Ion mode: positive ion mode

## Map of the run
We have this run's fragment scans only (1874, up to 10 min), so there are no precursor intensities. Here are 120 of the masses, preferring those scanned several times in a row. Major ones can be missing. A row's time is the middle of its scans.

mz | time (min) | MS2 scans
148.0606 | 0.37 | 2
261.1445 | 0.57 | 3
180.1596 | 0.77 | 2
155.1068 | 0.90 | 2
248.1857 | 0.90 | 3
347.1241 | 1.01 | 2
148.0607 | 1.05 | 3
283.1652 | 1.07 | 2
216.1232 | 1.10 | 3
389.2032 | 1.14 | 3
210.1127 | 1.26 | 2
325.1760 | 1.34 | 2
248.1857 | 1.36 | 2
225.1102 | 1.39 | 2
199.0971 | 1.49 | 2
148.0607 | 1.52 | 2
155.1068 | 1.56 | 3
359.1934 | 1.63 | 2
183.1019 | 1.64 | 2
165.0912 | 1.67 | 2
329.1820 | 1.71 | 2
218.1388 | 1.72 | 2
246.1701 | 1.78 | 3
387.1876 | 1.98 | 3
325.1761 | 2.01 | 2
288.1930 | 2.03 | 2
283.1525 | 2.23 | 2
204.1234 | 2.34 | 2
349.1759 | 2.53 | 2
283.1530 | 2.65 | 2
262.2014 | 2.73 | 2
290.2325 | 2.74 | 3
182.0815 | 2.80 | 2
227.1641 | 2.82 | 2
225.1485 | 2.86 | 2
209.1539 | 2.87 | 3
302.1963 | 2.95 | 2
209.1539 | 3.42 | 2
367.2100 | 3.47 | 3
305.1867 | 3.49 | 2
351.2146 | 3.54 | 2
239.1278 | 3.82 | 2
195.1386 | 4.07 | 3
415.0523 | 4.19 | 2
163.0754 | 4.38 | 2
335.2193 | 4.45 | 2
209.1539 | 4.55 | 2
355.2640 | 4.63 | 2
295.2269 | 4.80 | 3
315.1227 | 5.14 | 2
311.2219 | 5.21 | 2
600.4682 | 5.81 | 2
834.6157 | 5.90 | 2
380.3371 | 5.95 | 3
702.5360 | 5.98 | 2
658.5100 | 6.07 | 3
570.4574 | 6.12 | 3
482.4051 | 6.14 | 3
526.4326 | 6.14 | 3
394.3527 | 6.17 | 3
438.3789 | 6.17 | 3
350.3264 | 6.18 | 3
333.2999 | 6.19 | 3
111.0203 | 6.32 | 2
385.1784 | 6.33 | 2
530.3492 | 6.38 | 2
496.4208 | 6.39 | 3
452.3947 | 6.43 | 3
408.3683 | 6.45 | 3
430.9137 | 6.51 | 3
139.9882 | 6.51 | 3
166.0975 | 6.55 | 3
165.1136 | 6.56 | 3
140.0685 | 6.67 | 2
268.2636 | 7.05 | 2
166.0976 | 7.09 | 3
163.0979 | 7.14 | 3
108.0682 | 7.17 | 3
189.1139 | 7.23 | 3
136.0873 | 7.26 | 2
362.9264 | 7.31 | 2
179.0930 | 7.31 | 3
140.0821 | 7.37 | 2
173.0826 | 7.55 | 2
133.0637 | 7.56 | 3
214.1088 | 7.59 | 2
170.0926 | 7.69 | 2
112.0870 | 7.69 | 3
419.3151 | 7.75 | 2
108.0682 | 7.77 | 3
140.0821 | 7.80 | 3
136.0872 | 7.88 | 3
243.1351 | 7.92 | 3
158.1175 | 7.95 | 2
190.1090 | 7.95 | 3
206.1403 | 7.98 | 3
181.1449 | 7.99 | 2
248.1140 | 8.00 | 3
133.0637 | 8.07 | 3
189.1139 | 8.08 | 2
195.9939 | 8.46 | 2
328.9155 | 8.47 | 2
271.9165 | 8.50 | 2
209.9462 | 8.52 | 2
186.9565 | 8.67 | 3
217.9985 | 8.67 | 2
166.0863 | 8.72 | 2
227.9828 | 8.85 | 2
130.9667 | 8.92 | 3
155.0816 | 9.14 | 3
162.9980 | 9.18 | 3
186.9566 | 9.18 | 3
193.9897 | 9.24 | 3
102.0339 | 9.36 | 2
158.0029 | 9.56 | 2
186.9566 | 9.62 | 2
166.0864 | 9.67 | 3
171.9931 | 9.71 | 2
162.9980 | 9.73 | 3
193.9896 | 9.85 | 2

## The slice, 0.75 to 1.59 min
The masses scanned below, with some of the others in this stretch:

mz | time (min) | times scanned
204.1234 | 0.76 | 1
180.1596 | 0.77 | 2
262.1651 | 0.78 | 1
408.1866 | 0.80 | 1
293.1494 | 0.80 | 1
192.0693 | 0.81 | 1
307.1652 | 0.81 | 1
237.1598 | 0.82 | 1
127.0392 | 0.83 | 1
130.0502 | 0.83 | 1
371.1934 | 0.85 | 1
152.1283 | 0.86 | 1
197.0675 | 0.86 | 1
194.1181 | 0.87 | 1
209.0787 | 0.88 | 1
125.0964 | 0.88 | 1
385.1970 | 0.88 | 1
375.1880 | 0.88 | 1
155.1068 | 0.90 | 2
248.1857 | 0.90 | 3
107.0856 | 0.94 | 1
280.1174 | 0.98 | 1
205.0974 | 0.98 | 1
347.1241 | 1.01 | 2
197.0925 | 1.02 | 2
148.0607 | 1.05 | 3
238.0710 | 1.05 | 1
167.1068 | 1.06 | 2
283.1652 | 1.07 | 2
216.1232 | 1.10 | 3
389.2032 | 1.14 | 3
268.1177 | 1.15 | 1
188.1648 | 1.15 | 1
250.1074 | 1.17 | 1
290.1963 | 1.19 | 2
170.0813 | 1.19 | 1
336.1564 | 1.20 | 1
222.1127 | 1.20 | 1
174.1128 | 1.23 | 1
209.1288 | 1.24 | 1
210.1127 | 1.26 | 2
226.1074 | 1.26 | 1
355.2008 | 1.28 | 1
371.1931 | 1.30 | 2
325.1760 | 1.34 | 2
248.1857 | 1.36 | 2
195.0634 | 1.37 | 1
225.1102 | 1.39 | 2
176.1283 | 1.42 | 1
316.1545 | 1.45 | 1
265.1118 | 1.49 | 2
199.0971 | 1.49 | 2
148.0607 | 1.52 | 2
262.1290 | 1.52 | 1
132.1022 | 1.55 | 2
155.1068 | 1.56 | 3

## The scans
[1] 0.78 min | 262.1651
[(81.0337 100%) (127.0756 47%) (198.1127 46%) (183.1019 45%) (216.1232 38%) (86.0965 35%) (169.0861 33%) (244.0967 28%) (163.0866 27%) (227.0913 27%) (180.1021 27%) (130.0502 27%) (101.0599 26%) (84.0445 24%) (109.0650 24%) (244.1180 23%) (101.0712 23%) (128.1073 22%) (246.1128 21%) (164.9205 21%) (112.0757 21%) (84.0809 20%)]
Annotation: Tentative composition C12H24NO5+. Confidence 0.74.
Annotated peaks:
- 216.1232 C10H18NO4+ (loss of C2H6O)
- 198.1127 C10H16NO3+
- 183.1019 C10H15O3+
- 180.1021 C10H14NO2+
- 169.0861 C9H13O3+
- 130.0502 C5H8NO3+ (loss of C7H16O2)
- 128.1073 C7H14NO+ (loss of C5H10O4)
- 127.0756 C7H11O2+ (loss of C5H13NO3)
- 112.0757 C6H10NO+ (loss of C6H14O4)
- 109.0650 C7H9O+
- 101.0599 C5H9O2+ (loss of C7H15NO3)
- 86.0965 C5H12N+ (loss of C7H12O5)
- 84.0809 C5H10N+ (loss of C7H14O5)
- 84.0445 C4H6NO+ (loss of C8H18O4)
- 81.0337 C5H5O+

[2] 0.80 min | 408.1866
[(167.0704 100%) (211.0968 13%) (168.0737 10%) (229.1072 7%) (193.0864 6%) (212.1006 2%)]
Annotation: Tentatively COc1cc(CC(O)CO)cc(OC)c1OC1OC(CO)C(O)C(O)C1O or a related isomer (C17H26O10, [M+NH4]+). Confidence 0.53.
Annotated peaks:
- 229.1072 C11H17O5+ (loss of C6H13NO5)
- 211.0968 C11H15O4+ (loss of C6H15NO6)
- 193.0864 C11H13O3+
- 167.0704 C9H11O3+

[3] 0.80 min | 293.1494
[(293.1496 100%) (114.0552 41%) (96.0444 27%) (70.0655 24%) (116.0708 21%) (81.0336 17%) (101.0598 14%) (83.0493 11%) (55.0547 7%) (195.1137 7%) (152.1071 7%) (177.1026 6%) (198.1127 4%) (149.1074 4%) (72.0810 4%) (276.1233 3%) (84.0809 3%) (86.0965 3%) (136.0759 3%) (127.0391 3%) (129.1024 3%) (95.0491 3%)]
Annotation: Ion C15H21N2O4+, likely [M+H]+ of C15H20N2O4; structure open. A better scan would help confirm this. Confidence 0.78.
Annotated peaks:
- 293.1496 C15H21N2O4+ (precursor)
- 276.1233 C15H18NO4+ (loss of NH3)
- 198.1127 C10H16NO3+ (loss of C5H5NO)
- 195.1137 C10H15N2O2+ (loss of C5H6O2)
- 177.1026 C10H13N2O+ (loss of C5H8O3)
- 152.1071 C9H14NO+ (loss of C6H7NO3)
- 149.1074 C9H13N2+ (loss of C6H8O4)
- 136.0759 C8H10NO+ (loss of C7H11NO3)
- 129.1024 C6H13N2O+ (loss of C9H8O3)
- 127.0391 C6H7O3+ (loss of C9H14N2O)
- 116.0708 C5H10NO2+ (loss of C10H11NO2)
- 114.0552 C5H8NO2+ (loss of C10H13NO2)
- 101.0598 C5H9O2+ (loss of C10H12N2O2)
- 96.0444 C5H6NO+ (loss of C10H15NO3)
- 95.0491 C6H7O+ (loss of C9H14N2O3)
- 86.0965 C5H12N+
- 84.0809 C5H10N+
- 83.0493 C5H7O+
- 81.0336 C5H5O+
- 72.0810 C4H10N+
- 70.0655 C4H8N+
- 55.0547 C4H7+

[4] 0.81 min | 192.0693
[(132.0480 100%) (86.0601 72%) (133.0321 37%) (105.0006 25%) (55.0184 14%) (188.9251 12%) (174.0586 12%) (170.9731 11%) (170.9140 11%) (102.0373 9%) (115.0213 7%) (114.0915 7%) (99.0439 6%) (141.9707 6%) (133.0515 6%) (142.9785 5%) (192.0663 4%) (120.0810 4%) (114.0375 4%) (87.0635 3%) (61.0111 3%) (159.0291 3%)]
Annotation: Likely 3-(2-acetamidoethylsulfanyl)propanoic acid, CC(=O)NCCSCCC(=O)O (C7H13NO3S, [M+H]+). Confidence 0.71.
Possible structures for C7H13NO3S [M+H]+ (probability):
- 71% 3-(2-acetamidoethylsulfanyl)propanoic acid, CC(=O)NCCSCCC(=O)O
- 29% none of these
Annotated peaks:
- 174.0586 C7H12NO2S+ (loss of H2O)
- 133.0321 C5H9O2S+ (loss of C2H5NO)
- 132.0480 C5H10NOS+ (loss of C2H4O2)
- 115.0213 C5H7OS+ (loss of C2H7NO2)
- 114.0915 C6H12NO+ (loss of CH2O2S)
- 105.0006 C3H5O2S+ (loss of C4H9NO)
- 102.0373 C4H8NS+ (loss of C3H6O3)
- 99.0439 C5H7O2+ (loss of C2H7NOS)
- 86.0601 C4H8NO+ (loss of C3H6O2S)
- 55.0184 C3H3O+ (loss of C4H11NO2S)

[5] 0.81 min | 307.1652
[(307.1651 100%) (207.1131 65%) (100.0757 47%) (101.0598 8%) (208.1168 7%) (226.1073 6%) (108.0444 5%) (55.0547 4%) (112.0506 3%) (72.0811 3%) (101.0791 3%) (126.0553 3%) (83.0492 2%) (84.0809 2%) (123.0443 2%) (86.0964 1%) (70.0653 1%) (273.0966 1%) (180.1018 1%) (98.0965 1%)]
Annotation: Tentative composition C16H23N2O4+. Another ion of the same compound would help confirm this. Confidence 0.74.
Annotated peaks:
- 307.1651 C16H23N2O4+ (precursor)
- 226.1073 C11H16NO4+ (loss of C5H7N)
- 207.1131 C11H15N2O2+ (loss of C5H8O2)
- 126.0553 C6H8NO2+ (loss of C10H15NO2)
- 108.0444 C6H6NO+ (loss of C10H17NO3)
- 101.0598 C5H9O2+
- 100.0757 C5H10NO+
- 72.0811 C4H10N+
- 55.0547 C4H7+

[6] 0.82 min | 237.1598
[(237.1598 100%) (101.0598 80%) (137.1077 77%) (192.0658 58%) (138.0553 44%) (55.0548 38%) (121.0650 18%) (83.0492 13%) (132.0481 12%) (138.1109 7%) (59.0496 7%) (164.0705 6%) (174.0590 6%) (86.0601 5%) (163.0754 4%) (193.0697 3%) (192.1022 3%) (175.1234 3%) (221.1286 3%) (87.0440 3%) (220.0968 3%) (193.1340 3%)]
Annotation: Tentative composition C13H21N2O2+. Confidence 0.75.
Annotated peaks:
- 237.1598 C13H21N2O2+ (precursor)
- 164.0705 C9H10NO2+ (loss of C4H11N)
- 163.0754 C10H11O2+ (loss of C3H10N2)
- 138.0553 C7H8NO2+ (loss of C6H13N)
- 137.1077 C8H13N2+ (loss of C5H8O2)
- 121.0650 C8H9O+ (loss of C5H12N2O)
- 101.0598 C5H9O2+ (loss of C8H12N2)
- 86.0601 C4H8NO+ (loss of C9H13NO)
- 83.0492 C5H7O+ (loss of C8H14N2O)
- 59.0496 C3H7O+ (loss of C10H14N2O)
- 55.0548 C4H7+ (loss of C9H14N2O2)

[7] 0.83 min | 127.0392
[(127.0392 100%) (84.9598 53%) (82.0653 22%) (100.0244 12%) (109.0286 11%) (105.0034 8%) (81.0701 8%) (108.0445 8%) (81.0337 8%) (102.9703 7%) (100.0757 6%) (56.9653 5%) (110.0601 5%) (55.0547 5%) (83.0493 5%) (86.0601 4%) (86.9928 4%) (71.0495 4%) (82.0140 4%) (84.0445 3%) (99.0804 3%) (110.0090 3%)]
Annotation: Tentative composition C6H7O3+. A better scan would help confirm this.

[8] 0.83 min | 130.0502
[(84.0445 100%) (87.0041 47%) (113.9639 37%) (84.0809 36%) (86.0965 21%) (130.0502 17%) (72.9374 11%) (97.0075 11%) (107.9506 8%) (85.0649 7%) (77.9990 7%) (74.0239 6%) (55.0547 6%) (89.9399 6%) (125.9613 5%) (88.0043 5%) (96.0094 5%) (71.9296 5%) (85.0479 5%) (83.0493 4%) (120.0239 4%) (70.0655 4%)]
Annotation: Ion C5H8NO3+, likely [M+H]+ of C5H7NO3; structure open. Some main peaks are unassigned, so the spectrum may be mixed.

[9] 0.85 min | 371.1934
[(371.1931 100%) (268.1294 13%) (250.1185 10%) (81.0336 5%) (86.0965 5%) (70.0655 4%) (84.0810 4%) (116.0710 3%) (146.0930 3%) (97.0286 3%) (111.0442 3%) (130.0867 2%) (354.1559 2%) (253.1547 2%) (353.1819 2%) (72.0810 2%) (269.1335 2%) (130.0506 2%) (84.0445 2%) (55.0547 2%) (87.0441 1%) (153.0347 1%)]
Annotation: Low-mass fragments fit 146.0930 C5H12N3O2+, 130.0867 C6H12NO2+, 130.0506 C5H8NO3+, 116.0710 C5H10NO2+, 111.0442 C6H7O2+, 97.0286 C5H5O2+, 87.0441 C4H7O2+, 86.0965 C5H12N+, 84.0810 C5H10N+, 84.0445 C4H6NO+, 81.0336 C5H5O+, 72.0810 C4H10N+, 70.0655 C4H8N+, 55.0547 C4H7+. Often a marker: 86.0965 (leucine or isoleucine immonium), 84.0810 (lysine or pipecolate immonium), 70.0655 (proline immonium); isomers are possible. Tentative formulas, best first: C16H27N4O6+, score 0.48. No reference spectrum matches.

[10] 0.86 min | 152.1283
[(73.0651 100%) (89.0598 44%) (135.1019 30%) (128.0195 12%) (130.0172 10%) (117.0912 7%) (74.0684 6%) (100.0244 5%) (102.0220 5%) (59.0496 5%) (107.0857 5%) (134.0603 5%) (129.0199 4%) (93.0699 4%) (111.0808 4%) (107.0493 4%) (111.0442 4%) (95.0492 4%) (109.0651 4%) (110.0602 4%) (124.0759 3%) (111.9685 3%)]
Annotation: Tentatively 2-(2-Ethoxyethoxy)ethanol, CCOCCOCCO (C6H14O3, [M+NH4]+). Confidence 0.70. Class: Organooxygen compounds.
Possible structures for C6H14O3 [M+NH4]+ (probability):
- 70% 2-(2-Ethoxyethoxy)ethanol, CCOCCOCCO
- 30% none of these
Annotated peaks:
- 135.1019 C6H15O3+ (loss of NH3)
- 117.0912 C6H13O2+ (loss of H2O + NH3)
- 89.0598 C4H9O2+
- 73.0651 C4H9O+
- 59.0496 C3H7O+

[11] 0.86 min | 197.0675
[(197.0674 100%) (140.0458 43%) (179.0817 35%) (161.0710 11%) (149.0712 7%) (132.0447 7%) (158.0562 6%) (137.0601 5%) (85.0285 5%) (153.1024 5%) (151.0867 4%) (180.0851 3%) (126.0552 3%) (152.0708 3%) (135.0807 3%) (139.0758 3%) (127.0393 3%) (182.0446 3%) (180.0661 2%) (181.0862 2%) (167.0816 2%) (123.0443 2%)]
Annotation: Ion C7H9N4O3+, likely [M+H]+ of C7H8N4O3; structure open.

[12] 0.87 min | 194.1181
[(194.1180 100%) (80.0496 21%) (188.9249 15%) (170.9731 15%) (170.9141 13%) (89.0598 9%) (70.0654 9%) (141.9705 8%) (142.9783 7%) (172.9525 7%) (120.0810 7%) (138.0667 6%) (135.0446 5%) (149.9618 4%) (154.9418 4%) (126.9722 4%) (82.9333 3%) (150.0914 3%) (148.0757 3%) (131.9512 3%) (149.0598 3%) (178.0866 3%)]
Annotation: Composition C11H16NO2+; not identified further. A better scan would help confirm this.

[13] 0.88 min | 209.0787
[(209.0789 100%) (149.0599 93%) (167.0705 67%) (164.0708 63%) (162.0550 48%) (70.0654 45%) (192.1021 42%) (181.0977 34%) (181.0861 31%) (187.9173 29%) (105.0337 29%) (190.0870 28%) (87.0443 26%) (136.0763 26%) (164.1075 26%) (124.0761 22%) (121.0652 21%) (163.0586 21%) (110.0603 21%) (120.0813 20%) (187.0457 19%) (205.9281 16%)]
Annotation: Low-mass fragments fit 136.0763 C8H10NO+, 87.0443 C4H7O2+, 70.0654 C4H8N+. Often a marker: 136.0763 (tyrosine immonium), 70.0654 (proline immonium); isomers are possible. Formula: undetermined. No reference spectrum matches.

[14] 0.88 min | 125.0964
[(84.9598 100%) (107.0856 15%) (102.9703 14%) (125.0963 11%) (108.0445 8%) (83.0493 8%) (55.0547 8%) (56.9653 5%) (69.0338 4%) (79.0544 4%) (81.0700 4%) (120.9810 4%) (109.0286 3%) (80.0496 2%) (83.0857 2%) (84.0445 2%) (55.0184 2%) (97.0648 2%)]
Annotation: Ion C8H13O+, likely [M+H]+ of C8H12O; structure open. Some main peaks are unassigned, so the spectrum may be mixed.

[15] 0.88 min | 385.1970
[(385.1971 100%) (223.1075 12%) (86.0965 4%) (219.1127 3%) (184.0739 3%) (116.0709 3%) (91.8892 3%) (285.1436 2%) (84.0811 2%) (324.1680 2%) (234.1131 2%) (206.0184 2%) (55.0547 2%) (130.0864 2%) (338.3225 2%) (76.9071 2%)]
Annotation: Low-mass fragments fit 130.0864 C6H12NO2+, 116.0709 C5H10NO2+, 86.0965 C5H12N+, 84.0811 C5H10N+, 55.0547 C4H7+. Often a marker: 84.0811 (lysine or pipecolate immonium); isomers are possible. Tentative formulas, best first: C18H29N2O7+, score 0.44. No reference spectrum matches.

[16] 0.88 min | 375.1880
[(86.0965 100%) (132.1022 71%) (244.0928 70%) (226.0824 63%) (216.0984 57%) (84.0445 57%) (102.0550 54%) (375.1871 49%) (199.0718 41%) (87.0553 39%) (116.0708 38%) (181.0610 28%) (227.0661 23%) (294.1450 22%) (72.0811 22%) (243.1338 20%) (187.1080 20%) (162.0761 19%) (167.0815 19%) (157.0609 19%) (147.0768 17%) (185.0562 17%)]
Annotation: Tentatively Asn-Glu-Ile, CCC(C)C(NC(=O)C(CCC(=O)O)NC(=O)C(N)CC(N)=O)C(=O)O or a related isomer (C15H26N4O7, [M+H]+). Confidence 0.52.
Possible structures for C15H26N4O7 [M+H]+ (probability):
- 34% Asn-Glu-Ile, CCC(C)C(NC(=O)C(CCC(=O)O)NC(=O)C(N)CC(N)=O)C(=O)O
- 3% Asn-Glu-Leu, CC(C)CC(NC(=O)C(CCC(=O)O)NC(=O)C(N)CC(N)=O)C(=O)O
- 63% none of these
Annotated peaks:
- 375.1871 C15H27N4O7+ (precursor)
- 294.1450 C14H20N3O4+
- 244.0928 C9H14N3O5+ (loss of C6H13NO2)
- 243.1338 C11H19N2O4+ (loss of C4H8N2O3)
- 227.0661 C9H11N2O5+ (loss of C6H16N2O2)
- 226.0824 C9H12N3O4+ (loss of C6H15NO3)
- 216.0984 C8H14N3O4+ (loss of C7H13NO3)
- 199.0718 C8H11N2O4+ (loss of C7H16N2O3)
- 187.1080 C8H15N2O3+ (loss of C7H12N2O4)
- 185.0562 C7H9N2O4+ (loss of C8H18N2O3)
- 181.0610 C8H9N2O3+ (loss of C7H18N2O4)
- 167.0815 C8H11N2O2+
- 162.0761 C6H12NO4+
- 157.0609 C6H9N2O3+
- 147.0768 C5H11N2O3+
- 132.1022 C6H14NO2+
- 116.0708 C5H10NO2+
- 102.0550 C4H8NO2+
- 87.0553 C3H7N2O+
- 86.0965 C5H12N+
- 84.0445 C4H6NO+
- 72.0811 C4H10N+

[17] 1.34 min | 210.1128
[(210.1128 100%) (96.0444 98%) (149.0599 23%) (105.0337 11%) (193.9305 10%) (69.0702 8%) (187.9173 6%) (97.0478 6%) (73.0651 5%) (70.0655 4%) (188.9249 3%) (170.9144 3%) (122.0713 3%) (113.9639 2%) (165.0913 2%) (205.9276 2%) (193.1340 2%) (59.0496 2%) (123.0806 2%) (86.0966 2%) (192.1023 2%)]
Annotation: Composition C11H16NO3+; not identified further. Confidence 0.96.
Possible structures for C11H15NO3 [M+H]+ (probability):
- 22% N,N-bis(2-hydroxyethyl)benzamide, O=C(c1ccccc1)N(CCO)CCO
- 78% none of these
Annotated peaks:
- 210.1128 C11H16NO3+ (precursor)
- 149.0599 C9H9O2+ (loss of C2H7NO)
- 105.0337 C7H5O+ (loss of C4H11NO2)
- 96.0444 C5H6NO+ (loss of C6H10O2)
- 73.0651 C4H9O+ (loss of C7H7NO2)
- 70.0655 C4H8N+ (loss of C7H8O3)
- 69.0702 C5H9+ (loss of C6H7NO3)

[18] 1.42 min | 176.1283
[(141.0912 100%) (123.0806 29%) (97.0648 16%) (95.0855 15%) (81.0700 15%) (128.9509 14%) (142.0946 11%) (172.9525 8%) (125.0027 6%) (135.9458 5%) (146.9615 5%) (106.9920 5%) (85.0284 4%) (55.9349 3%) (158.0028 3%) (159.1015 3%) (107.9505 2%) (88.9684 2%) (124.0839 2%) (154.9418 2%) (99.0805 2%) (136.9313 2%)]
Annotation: Ion C8H18NO3+, likely [M+NH4]+ of C8H14O3; structure open. Confidence 0.94.
Possible structures for C8H14O3 [M+NH4]+ (probability):
- 5% 5-ethyl-5-[(1R)-1-hydroxyethyl]oxolan-2-one, CCC1(C(C)O)CCC(=O)O1
- 5% 4-ethyl-5-oxohexanoic acid, CCC(CCC(=O)O)C(C)=O
- 4% 6-(1-hydroxyethyl)-5-methyloxan-2-one, CC(O)C1OC(=O)CCC1C
- 86% none of these
Annotated peaks:
- 141.0912 C8H13O2+ (loss of H2O + NH3)
- 123.0806 C8H11O+ (loss of 2 H2O + NH3)
- 97.0648 C6H9O+
- 95.0855 C7H11+
- 81.0700 C6H9+

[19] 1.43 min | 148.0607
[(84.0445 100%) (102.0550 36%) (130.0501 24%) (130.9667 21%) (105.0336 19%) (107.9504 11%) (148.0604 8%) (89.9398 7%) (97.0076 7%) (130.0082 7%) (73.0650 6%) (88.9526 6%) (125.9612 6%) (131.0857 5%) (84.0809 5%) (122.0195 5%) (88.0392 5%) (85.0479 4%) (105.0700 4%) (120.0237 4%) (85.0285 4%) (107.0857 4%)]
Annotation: C5H9NO4, seen as [M+H]+; assigned to glutamic acid, NC(CCC(=O)O)C(=O)O. Confidence 0.92. Class: Carboxylic acids and derivatives.
Possible structures for C5H9NO4 [M+H]+ (probability):
- 92% glutamic acid, NC(CCC(=O)O)C(=O)O
- 8% none of these
Annotated peaks:
- 148.0604 C5H10NO4+ (precursor)
- 130.0501 C5H8NO3+ (loss of H2O)
- 102.0550 C4H8NO2+ (loss of CH2O2)
- 88.0392 C3H6NO2+ (loss of C2H4O2)
- 84.0445 C4H6NO+ (loss of CH2O2 + H2O)
- 73.0650 C4H9O+ (loss of CHNO3)

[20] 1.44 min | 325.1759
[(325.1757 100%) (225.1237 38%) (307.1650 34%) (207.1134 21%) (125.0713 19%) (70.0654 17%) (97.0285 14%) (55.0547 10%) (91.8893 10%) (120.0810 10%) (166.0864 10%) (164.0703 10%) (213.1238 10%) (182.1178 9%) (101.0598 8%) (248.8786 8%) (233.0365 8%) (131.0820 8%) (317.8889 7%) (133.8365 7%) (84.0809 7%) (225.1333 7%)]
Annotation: Ion C16H25N2O5+, likely [M+H]+ of C16H24N2O5; structure open. Confidence 0.83.
Possible structures for C16H24N2O5 [M+H]+ (probability):
- 5% CC=C(C)C(=O)OC1C(CCC)C(O)=NC2CCC(O)=NC21O (in silico)
- 4% CC(C)(C)OC(=O)NC(CO)CNC(=O)OCc1ccccc1
- 3% Z-DAP(BOC)-OL, CC(C)(C)OC(=O)NCC(CO)NC(=O)OCc1ccccc1
- 88% none of these
Annotated peaks:
- 325.1757 C16H25N2O5+ (precursor)
- 307.1650 C16H23N2O4+ (loss of H2O)
- 225.1237 C11H17N2O3+ (loss of C5H8O2)
- 213.1238 C10H17N2O3+ (loss of C6H8O2)
- 207.1134 C11H15N2O2+ (loss of C5H10O3)
- 182.1178 C10H16NO2+ (loss of C6H9NO3)
- 166.0864 C9H12NO2+ (loss of C7H13NO3)
- 164.0703 C9H10NO2+ (loss of C7H15NO3)
- 131.0820 C5H11N2O2+ (loss of C11H14O3)
- 125.0713 C6H9N2O+
- 120.0810 C8H10N+
- 101.0598 C5H9O2+
- 97.0285 C5H5O2+
- 84.0809 C5H10N+
- 70.0654 C4H8N+
- 55.0547 C4H7+

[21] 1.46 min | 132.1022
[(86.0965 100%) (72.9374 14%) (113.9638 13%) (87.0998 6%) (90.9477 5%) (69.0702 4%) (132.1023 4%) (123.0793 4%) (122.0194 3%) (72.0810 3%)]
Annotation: Ion C6H14NO2+, likely [M+H]+ of C6H13NO2; structure open. Confidence 0.99. Class: Carboxylic acids and derivatives.
Possible structures for C6H13NO2 [M+H]+ (probability):
- 23% Leucine, CC(C)CC(N)C(=O)O
- 12% Isoleucine, CCC(C)C(N)C(=O)O
- 5% Norleucine, CCCCC(N)C(=O)O
- 60% none of these
Annotated peaks:
- 132.1023 C6H14NO2+ (precursor)
- 86.0965 C5H12N+ (loss of CH2O2)
- 69.0702 C5H9+ (loss of CH5NO2)

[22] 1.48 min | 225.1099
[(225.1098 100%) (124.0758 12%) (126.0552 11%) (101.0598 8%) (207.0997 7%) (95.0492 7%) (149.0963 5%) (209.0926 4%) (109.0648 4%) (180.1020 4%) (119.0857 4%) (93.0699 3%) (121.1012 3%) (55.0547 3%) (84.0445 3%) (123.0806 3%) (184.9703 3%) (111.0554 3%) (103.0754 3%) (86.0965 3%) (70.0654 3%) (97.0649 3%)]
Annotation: Mass differences fit H2O to 207.0997. Low-mass fragments fit 103.0754 C5H11O2+, 101.0598 C5H9O2+, 97.0649 C6H9O+, 86.0965 C5H12N+, 70.0654 C4H8N+, 55.0547 C4H7+. Often a marker: 86.0965 (leucine or isoleucine immonium), 70.0654 (proline immonium); isomers are possible. Formula: undetermined. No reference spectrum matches.

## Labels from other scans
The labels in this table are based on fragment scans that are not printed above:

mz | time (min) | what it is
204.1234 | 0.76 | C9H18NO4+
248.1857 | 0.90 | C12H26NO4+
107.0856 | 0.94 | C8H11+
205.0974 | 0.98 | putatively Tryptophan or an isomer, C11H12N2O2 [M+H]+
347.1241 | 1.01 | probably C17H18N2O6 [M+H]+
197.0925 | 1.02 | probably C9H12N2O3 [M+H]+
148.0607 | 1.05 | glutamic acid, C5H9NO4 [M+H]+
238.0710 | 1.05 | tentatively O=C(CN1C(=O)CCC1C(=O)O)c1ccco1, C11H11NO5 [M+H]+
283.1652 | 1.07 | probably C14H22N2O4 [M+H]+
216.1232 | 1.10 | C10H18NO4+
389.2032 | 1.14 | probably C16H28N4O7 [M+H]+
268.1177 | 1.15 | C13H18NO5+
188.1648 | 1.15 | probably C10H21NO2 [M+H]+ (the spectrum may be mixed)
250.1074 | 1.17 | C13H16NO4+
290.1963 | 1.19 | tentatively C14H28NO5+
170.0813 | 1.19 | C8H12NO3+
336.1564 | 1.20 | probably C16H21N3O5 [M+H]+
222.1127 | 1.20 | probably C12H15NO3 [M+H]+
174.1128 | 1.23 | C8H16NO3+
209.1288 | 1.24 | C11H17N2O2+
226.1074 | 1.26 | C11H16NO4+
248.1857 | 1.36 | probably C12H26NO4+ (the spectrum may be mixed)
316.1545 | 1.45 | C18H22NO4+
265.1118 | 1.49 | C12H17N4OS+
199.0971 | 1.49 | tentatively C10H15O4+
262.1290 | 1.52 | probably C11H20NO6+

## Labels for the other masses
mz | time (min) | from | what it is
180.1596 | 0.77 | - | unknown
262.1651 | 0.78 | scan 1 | tentatively C12H24NO5+
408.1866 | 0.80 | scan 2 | tentatively COc1cc(CC(O)CO)cc(OC)c1OC1OC(CO)C(O)C(O)C1O or an isomer, C17H26O10 [M+NH4]+
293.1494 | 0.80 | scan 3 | probably C15H20N2O4 [M+H]+
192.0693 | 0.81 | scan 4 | likely 3-(2-acetamidoethylsulfanyl)propanoic acid, C7H13NO3S [M+H]+
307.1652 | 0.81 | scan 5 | tentatively C16H23N2O4+
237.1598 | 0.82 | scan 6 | tentatively C13H21N2O2+
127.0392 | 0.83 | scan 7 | tentatively C6H7O3+
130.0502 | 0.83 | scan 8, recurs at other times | probably C5H7NO3 [M+H]+ (the spectrum may be mixed) (perhaps background, or a peak's tail)
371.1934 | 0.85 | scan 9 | unknown
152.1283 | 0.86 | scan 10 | tentatively 2-(2-Ethoxyethoxy)ethanol, C6H14O3 [M+NH4]+, usually a lab contaminant
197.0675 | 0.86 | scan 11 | probably C7H8N4O3 [M+H]+
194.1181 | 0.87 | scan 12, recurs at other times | probably C11H16NO2+ (perhaps background, or a peak's tail)
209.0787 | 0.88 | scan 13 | unknown
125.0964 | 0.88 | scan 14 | probably C8H12O [M+H]+ (the spectrum may be mixed)
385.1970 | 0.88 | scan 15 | unknown
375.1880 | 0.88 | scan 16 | tentatively Asn-Glu-Ile or an isomer, C15H26N4O7 [M+H]+
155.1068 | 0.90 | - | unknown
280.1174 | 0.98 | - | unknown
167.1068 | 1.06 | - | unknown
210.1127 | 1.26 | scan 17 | C11H16NO3+
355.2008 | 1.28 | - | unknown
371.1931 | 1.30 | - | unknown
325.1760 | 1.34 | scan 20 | probably C16H24N2O5 [M+H]+
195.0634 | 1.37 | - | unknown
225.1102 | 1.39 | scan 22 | unknown
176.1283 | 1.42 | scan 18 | probably C8H14O3 [M+NH4]+
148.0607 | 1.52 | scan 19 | glutamic acid, C5H9NO4 [M+H]+
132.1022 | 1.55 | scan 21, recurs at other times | probably C6H13NO2 [M+H]+ (perhaps background, or a peak's tail)
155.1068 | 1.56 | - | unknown